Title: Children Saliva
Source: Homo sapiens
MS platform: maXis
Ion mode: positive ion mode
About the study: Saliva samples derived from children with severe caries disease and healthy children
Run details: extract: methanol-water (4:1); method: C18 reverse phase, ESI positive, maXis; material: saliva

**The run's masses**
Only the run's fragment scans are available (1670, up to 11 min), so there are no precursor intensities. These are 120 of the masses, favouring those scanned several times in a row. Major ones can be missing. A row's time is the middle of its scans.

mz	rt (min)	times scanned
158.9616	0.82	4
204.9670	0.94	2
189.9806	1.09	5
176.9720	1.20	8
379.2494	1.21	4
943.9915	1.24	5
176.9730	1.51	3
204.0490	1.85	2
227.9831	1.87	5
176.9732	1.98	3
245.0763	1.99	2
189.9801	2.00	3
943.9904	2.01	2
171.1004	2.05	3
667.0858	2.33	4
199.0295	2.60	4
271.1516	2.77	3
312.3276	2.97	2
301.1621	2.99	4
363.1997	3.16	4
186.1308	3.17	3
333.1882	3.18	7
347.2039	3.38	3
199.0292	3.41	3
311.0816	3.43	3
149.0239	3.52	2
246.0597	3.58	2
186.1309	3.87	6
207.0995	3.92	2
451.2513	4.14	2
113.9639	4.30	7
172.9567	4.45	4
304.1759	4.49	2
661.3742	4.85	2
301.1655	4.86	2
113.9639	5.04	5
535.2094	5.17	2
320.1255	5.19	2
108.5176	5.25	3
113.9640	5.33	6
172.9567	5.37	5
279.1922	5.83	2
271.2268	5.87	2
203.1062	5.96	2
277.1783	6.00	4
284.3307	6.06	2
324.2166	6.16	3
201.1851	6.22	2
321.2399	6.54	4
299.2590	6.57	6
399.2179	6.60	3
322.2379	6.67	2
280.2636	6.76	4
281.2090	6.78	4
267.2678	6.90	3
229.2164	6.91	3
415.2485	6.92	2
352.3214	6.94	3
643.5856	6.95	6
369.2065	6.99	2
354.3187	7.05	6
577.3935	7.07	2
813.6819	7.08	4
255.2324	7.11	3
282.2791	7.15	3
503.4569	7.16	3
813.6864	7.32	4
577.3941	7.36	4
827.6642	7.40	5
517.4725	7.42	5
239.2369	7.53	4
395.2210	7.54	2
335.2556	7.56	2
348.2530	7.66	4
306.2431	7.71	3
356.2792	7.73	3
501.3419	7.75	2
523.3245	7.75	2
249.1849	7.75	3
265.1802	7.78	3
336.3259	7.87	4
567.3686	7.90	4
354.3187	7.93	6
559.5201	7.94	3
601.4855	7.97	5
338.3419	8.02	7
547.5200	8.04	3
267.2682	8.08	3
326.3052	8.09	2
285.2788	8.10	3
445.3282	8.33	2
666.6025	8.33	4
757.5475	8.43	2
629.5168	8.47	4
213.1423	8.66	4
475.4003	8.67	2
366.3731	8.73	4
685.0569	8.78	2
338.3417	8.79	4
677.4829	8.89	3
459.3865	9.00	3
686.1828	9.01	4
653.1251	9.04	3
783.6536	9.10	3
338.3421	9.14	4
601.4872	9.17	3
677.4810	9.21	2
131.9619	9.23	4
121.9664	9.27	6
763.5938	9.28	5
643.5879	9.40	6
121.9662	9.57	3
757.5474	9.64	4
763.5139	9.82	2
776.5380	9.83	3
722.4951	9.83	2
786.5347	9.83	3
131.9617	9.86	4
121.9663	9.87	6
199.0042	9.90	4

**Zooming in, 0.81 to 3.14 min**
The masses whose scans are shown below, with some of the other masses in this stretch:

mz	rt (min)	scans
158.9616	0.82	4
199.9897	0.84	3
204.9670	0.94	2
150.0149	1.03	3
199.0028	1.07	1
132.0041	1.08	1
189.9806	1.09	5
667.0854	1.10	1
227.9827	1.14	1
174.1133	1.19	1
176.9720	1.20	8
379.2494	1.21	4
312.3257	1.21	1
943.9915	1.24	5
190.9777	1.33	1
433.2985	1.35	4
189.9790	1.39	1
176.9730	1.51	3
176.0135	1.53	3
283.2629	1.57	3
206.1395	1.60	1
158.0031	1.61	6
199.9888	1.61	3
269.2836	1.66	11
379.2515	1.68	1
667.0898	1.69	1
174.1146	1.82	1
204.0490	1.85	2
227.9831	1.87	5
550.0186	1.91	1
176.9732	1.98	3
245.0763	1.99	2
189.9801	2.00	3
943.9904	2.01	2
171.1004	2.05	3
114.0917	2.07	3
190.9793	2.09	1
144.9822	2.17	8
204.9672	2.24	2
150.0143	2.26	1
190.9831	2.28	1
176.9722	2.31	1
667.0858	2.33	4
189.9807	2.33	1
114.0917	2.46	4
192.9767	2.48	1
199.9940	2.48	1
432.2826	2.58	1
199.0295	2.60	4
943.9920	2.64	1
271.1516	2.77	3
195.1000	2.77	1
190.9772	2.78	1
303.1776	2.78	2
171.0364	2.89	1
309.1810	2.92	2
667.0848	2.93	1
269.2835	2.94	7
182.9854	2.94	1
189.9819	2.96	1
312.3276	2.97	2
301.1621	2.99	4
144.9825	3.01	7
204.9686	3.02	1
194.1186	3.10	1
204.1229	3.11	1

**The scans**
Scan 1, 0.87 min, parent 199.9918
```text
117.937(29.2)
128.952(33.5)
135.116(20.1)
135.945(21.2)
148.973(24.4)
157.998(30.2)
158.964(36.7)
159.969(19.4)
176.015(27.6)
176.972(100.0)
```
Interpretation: Reads as inorganic or metal-containing ion. A better scan would help confirm this. (p = 0.58)

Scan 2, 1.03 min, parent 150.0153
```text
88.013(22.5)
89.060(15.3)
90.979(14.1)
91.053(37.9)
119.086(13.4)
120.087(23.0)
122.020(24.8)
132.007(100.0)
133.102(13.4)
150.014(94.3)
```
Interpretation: Mass differences fit CO to 122.020.

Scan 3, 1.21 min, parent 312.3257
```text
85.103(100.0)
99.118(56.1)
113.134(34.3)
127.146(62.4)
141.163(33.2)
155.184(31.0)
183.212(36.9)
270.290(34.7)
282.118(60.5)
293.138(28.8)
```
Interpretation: Ion formula probably C20H42NO+. Much of the strong signal is not assigned to this ion.

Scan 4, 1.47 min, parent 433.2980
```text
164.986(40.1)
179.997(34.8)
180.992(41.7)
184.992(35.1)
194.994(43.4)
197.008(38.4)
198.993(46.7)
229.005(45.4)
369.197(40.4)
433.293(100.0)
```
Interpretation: Not annotated.

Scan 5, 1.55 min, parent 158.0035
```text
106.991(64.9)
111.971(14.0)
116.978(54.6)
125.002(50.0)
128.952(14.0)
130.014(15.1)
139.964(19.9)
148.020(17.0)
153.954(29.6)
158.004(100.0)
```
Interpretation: Reads as inorganic or metal-containing ion. A better scan would help confirm this. (p = 0.65)

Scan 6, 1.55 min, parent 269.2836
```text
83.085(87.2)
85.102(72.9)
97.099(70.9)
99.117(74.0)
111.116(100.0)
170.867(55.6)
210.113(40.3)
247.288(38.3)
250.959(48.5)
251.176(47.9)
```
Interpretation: By mass alone: 99.117 C7H15+, 85.102 C6H13+, 83.085 C6H11+.

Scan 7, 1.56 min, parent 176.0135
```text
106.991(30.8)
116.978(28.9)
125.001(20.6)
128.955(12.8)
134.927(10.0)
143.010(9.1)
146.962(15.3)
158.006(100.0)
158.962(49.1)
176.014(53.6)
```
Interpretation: Probably not a sample metabolite as such: iron adduct ion, FeC5H12O3+. A better scan would help confirm this. (p = 0.74)

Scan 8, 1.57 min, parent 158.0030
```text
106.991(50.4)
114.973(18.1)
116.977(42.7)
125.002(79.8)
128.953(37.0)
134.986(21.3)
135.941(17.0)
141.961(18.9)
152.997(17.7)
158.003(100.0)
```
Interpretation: Reads as inorganic or metal-containing ion. A better scan would help confirm this. (p = 0.68)

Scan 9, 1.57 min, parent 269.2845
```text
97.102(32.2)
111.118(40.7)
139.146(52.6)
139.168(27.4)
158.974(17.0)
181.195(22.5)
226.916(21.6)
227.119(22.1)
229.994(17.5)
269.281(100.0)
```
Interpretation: By mass alone: 97.102 C7H13+.

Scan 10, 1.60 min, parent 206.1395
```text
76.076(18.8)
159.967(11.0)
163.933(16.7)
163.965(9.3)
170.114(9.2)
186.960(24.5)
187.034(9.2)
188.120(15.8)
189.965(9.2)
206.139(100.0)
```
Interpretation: Ion formula C9H20NO4+; adduct and structure open. A better scan would help confirm this.

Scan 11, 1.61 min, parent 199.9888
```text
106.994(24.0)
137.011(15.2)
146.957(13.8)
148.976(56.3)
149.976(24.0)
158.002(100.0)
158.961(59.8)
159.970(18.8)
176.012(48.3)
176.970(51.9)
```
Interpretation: Reads as inorganic or metal-containing ion. A better scan would help confirm this. (p = 0.70)

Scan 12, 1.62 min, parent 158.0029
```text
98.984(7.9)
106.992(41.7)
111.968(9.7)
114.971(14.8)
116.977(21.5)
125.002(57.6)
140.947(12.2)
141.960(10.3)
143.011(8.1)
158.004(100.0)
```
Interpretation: Reads as inorganic or metal-containing ion. A better scan would help confirm this. (p = 0.74)

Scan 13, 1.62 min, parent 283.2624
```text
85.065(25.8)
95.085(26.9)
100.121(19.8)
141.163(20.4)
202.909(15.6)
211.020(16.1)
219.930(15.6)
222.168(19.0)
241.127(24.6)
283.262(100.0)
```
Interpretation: Ion formula probably C18H35O2+.

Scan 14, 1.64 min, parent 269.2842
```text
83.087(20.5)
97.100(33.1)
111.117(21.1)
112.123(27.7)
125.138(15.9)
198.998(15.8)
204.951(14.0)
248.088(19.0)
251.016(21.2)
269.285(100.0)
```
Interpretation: Ion formula C18H37O+; adduct and structure open.

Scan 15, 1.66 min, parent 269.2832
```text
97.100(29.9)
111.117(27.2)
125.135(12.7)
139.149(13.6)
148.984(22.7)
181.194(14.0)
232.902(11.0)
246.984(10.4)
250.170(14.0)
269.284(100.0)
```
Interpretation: Likely formula C18H36O ([M+H]+, ion C18H37O+).

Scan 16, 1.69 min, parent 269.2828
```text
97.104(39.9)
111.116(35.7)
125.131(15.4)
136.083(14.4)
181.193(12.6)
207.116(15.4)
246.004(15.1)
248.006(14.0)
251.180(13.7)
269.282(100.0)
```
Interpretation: Ion formula probably C18H37O+. A better scan would help confirm this. Much of the strong signal is not assigned to this ion.

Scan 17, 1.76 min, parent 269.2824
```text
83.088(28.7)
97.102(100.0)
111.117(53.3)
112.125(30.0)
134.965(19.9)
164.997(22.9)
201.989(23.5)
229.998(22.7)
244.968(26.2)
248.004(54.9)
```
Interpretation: By mass alone: 111.117 C8H15+.

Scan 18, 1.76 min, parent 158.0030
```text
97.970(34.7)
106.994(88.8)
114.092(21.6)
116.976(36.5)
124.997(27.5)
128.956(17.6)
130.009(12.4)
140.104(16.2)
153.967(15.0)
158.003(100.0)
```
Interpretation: Mass differences fit CO to 130.009.

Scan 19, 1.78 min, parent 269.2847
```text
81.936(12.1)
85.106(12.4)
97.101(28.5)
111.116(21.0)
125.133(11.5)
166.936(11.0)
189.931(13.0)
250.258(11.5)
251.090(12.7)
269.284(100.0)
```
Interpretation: Tentatively the lipid FOH 18:1 (C18H36O, [M+H]+).

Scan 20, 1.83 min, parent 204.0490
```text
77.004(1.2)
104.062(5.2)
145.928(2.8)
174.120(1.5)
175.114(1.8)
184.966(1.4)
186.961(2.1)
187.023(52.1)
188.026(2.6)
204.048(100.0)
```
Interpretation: Ion formula C8H11FNO2S+; adduct and structure open. (p = 0.96).
Fragment ions: 204.048 C8H11FNO2S+ precursor | 187.023 C8H8FO2S+ | 104.062 C8H8+•

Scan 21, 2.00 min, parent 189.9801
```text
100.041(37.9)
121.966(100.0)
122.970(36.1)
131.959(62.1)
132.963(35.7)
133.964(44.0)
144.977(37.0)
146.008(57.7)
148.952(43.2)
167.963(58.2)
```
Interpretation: Reads as inorganic or metal-containing ion. A better scan would help confirm this. (p = 0.78)

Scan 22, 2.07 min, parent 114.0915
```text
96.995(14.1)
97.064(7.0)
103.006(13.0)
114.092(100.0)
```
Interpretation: Ion formula C6H12NO+; adduct and structure open.

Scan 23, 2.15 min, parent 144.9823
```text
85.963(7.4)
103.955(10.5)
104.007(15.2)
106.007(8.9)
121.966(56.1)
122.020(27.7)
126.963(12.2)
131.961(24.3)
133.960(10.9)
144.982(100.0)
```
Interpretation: Probably not a sample metabolite as such: iron adduct ion, FeC3H7NO2+. A better scan would help confirm this. (p = 0.94)

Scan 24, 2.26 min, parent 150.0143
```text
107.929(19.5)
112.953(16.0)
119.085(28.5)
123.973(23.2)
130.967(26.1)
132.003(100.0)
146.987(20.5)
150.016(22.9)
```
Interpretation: Mass differences fit H2O to 132.003.

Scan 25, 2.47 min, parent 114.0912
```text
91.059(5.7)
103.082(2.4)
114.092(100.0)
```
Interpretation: Ion formula probably C6H12NO+. A better scan would help confirm this.

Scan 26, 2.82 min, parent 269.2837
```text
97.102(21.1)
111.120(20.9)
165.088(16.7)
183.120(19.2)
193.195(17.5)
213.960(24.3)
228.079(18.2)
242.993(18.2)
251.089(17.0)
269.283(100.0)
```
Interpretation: Ion formula probably C18H37O+.

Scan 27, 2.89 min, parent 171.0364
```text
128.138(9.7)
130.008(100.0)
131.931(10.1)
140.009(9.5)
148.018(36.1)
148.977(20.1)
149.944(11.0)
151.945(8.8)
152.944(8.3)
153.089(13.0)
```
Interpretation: Probably not a sample metabolite as such: calcium adduct ion, CaC9H9N+. (p = 0.64)

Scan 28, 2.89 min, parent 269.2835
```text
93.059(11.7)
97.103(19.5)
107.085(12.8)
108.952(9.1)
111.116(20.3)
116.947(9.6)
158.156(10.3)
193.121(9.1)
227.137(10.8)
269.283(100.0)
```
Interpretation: Tentatively the lipid FOH 18:1 (C18H36O, [M+H]+).

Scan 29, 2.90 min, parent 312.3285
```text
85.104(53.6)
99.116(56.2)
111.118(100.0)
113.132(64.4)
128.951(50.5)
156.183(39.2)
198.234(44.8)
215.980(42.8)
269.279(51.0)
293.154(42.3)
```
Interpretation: Ion formula probably C20H42NO+. A better scan would help confirm this. Much of the strong signal is not assigned to this ion.

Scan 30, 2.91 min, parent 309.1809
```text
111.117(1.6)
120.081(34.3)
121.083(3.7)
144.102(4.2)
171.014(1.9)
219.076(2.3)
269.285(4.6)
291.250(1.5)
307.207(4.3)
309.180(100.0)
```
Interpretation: Likely formula C16H24N2O4 ([M+H]+, ion C16H25N2O4+). (p = 0.97).
Fragment ions: 309.180 C16H25N2O4+ precursor | 144.102 C7H14NO2+ | 120.081 C8H10N+ | 111.117 C8H15+
Structure candidates for C16H24N2O4 [M+H]+, most likely first: Bestatin, CC(C)CC(NC(=O)C(O)C(N)Cc1ccccc1)C(=O)O (24%) | other (76%)

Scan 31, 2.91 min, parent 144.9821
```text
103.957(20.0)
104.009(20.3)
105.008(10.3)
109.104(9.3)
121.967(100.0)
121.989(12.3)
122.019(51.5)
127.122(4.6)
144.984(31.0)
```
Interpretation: Reads as inorganic or metal-containing ion. (p = 0.80)

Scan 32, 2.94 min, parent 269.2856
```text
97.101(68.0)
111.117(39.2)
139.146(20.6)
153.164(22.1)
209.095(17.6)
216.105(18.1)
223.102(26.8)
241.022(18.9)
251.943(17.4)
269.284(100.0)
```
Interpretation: Ion formula probably C18H37O+. A better scan would help confirm this.

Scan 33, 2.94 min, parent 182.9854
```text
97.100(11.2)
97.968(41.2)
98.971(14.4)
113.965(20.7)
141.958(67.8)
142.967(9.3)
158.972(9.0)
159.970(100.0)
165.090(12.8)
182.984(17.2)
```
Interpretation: Reads as inorganic or metal-containing ion. (p = 0.80)

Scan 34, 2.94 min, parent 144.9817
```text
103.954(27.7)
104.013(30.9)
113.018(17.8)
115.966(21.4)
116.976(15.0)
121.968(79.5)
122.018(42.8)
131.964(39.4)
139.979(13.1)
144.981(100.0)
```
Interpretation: Probably not a sample metabolite as such: iron adduct ion, FeC3H7NO2+. (p = 0.96)

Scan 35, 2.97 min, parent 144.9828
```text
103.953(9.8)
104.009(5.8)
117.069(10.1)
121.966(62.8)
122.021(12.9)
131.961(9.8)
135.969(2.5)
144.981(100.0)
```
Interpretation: Probably not a sample metabolite as such: iron adduct ion, FeC3H7NO2+. A better scan would help confirm this. (p = 0.94)

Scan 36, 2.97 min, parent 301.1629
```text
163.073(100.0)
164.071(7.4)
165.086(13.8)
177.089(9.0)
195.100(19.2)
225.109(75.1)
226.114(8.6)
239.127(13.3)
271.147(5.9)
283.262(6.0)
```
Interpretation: Likely formula C11H20N6O4 ([M+H]+, ion C11H21N6O4+). (p = 0.88).
Fragment ions: 225.109 C8H13N6O2+ | 165.086 C5H13N2O4+ | 163.073 C6H7N6+

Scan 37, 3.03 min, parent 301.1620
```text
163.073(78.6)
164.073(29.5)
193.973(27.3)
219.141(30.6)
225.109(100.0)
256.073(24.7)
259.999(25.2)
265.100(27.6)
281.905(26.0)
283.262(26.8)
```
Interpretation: Ion formula probably C11H21N6O4+. A better scan would help confirm this. Much of the strong signal is not assigned to this ion.

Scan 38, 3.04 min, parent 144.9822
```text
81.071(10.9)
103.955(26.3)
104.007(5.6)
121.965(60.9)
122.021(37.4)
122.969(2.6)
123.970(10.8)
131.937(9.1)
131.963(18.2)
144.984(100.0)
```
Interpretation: Probably not a sample metabolite as such: iron adduct ion, FeC3H7NO2+. (p = 0.96)

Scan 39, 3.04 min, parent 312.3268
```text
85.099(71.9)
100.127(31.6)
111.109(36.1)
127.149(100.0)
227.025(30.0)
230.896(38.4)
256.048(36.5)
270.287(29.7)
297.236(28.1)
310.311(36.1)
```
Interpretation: Ion formula probably C20H42NO+. Much of the strong signal is not assigned to this ion.

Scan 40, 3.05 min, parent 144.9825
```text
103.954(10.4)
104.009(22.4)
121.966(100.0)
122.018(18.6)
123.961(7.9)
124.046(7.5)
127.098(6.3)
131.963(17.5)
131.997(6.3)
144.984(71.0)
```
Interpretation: Probably not a sample metabolite as such: iron adduct ion, FeC3H7NO2+. A better scan would help confirm this. (p = 0.94)

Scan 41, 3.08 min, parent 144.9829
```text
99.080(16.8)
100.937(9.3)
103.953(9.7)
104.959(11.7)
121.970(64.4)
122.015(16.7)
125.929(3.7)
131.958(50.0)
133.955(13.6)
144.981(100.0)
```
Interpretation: Probably not a sample metabolite as such: iron adduct ion, FeC3H7NO2+. A better scan would help confirm this. (p = 0.94)

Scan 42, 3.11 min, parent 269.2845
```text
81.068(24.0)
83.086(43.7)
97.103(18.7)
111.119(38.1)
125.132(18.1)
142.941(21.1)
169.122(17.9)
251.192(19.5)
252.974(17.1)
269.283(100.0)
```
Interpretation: Tentatively the lipid FOH 18:1 (C18H36O, [M+H]+).

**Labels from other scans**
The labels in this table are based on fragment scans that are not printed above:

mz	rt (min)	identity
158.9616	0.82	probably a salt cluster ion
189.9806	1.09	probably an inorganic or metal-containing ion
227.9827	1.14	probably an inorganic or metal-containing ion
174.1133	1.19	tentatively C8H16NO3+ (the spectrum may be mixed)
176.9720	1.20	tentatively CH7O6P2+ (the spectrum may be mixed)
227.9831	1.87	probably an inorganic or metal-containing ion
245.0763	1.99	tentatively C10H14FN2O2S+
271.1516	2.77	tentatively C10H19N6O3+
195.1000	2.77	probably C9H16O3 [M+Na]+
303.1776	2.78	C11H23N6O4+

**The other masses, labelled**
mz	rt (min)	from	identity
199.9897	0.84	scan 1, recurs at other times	probably an inorganic or metal-containing ion (perhaps background, or a peak's tail)
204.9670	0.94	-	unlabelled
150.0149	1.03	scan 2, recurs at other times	unlabelled (perhaps background, or a peak's tail)
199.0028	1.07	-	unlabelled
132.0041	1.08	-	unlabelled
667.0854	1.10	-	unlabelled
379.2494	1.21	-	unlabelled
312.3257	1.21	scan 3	tentatively C20H42NO+ (the spectrum may be mixed)
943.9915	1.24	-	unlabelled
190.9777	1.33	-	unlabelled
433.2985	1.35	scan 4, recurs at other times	unlabelled (perhaps background, or a peak's tail)
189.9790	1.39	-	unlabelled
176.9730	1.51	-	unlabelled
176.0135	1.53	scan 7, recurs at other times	probably an iron adduct ion (perhaps background, or a peak's tail)
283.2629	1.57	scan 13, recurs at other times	tentatively C18H35O2+ (perhaps background, or a peak's tail)
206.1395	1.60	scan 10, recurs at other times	probably C9H20NO4+ (perhaps background, or a peak's tail)
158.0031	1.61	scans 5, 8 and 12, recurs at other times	probably an inorganic or metal-containing ion (perhaps background, or a peak's tail)
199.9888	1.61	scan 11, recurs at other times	probably an inorganic or metal-containing ion (perhaps background, or a peak's tail)
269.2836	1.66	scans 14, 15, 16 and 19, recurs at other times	tentatively FOH 18:1, C18H36O [M+H]+ (perhaps background, or a peak's tail)
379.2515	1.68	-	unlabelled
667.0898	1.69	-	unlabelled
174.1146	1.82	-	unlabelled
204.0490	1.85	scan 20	C8H11FNO2S+
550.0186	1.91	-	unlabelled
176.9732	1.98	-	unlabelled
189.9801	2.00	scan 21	probably an inorganic or metal-containing ion
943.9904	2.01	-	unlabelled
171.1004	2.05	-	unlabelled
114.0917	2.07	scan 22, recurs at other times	probably C6H12NO+ (perhaps background, or a peak's tail)
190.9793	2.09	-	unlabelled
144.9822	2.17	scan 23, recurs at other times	probably an iron adduct ion (perhaps background, or a peak's tail)
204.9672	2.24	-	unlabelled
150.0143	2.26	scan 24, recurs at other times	unlabelled (perhaps background, or a peak's tail)
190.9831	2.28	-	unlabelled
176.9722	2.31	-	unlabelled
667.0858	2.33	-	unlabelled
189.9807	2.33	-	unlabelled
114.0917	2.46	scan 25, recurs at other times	tentatively C6H12NO+ (perhaps background, or a peak's tail)
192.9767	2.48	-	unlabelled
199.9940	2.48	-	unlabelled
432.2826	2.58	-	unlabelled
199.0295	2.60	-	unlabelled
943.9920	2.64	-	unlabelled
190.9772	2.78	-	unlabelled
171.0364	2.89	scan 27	probably a calcium adduct ion
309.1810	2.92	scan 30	probably C16H24N2O4 [M+H]+
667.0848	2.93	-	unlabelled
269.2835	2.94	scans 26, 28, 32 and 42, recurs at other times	tentatively FOH 18:1, C18H36O [M+H]+ (perhaps background, or a peak's tail)
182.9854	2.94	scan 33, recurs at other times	probably an inorganic or metal-containing ion (perhaps background, or a peak's tail)
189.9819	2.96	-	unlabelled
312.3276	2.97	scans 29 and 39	tentatively C20H42NO+ (the spectrum may be mixed)
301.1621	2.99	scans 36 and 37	probably C11H20N6O4 [M+H]+
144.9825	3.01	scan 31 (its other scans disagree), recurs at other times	probably an inorganic or metal-containing ion (perhaps background, or a peak's tail)
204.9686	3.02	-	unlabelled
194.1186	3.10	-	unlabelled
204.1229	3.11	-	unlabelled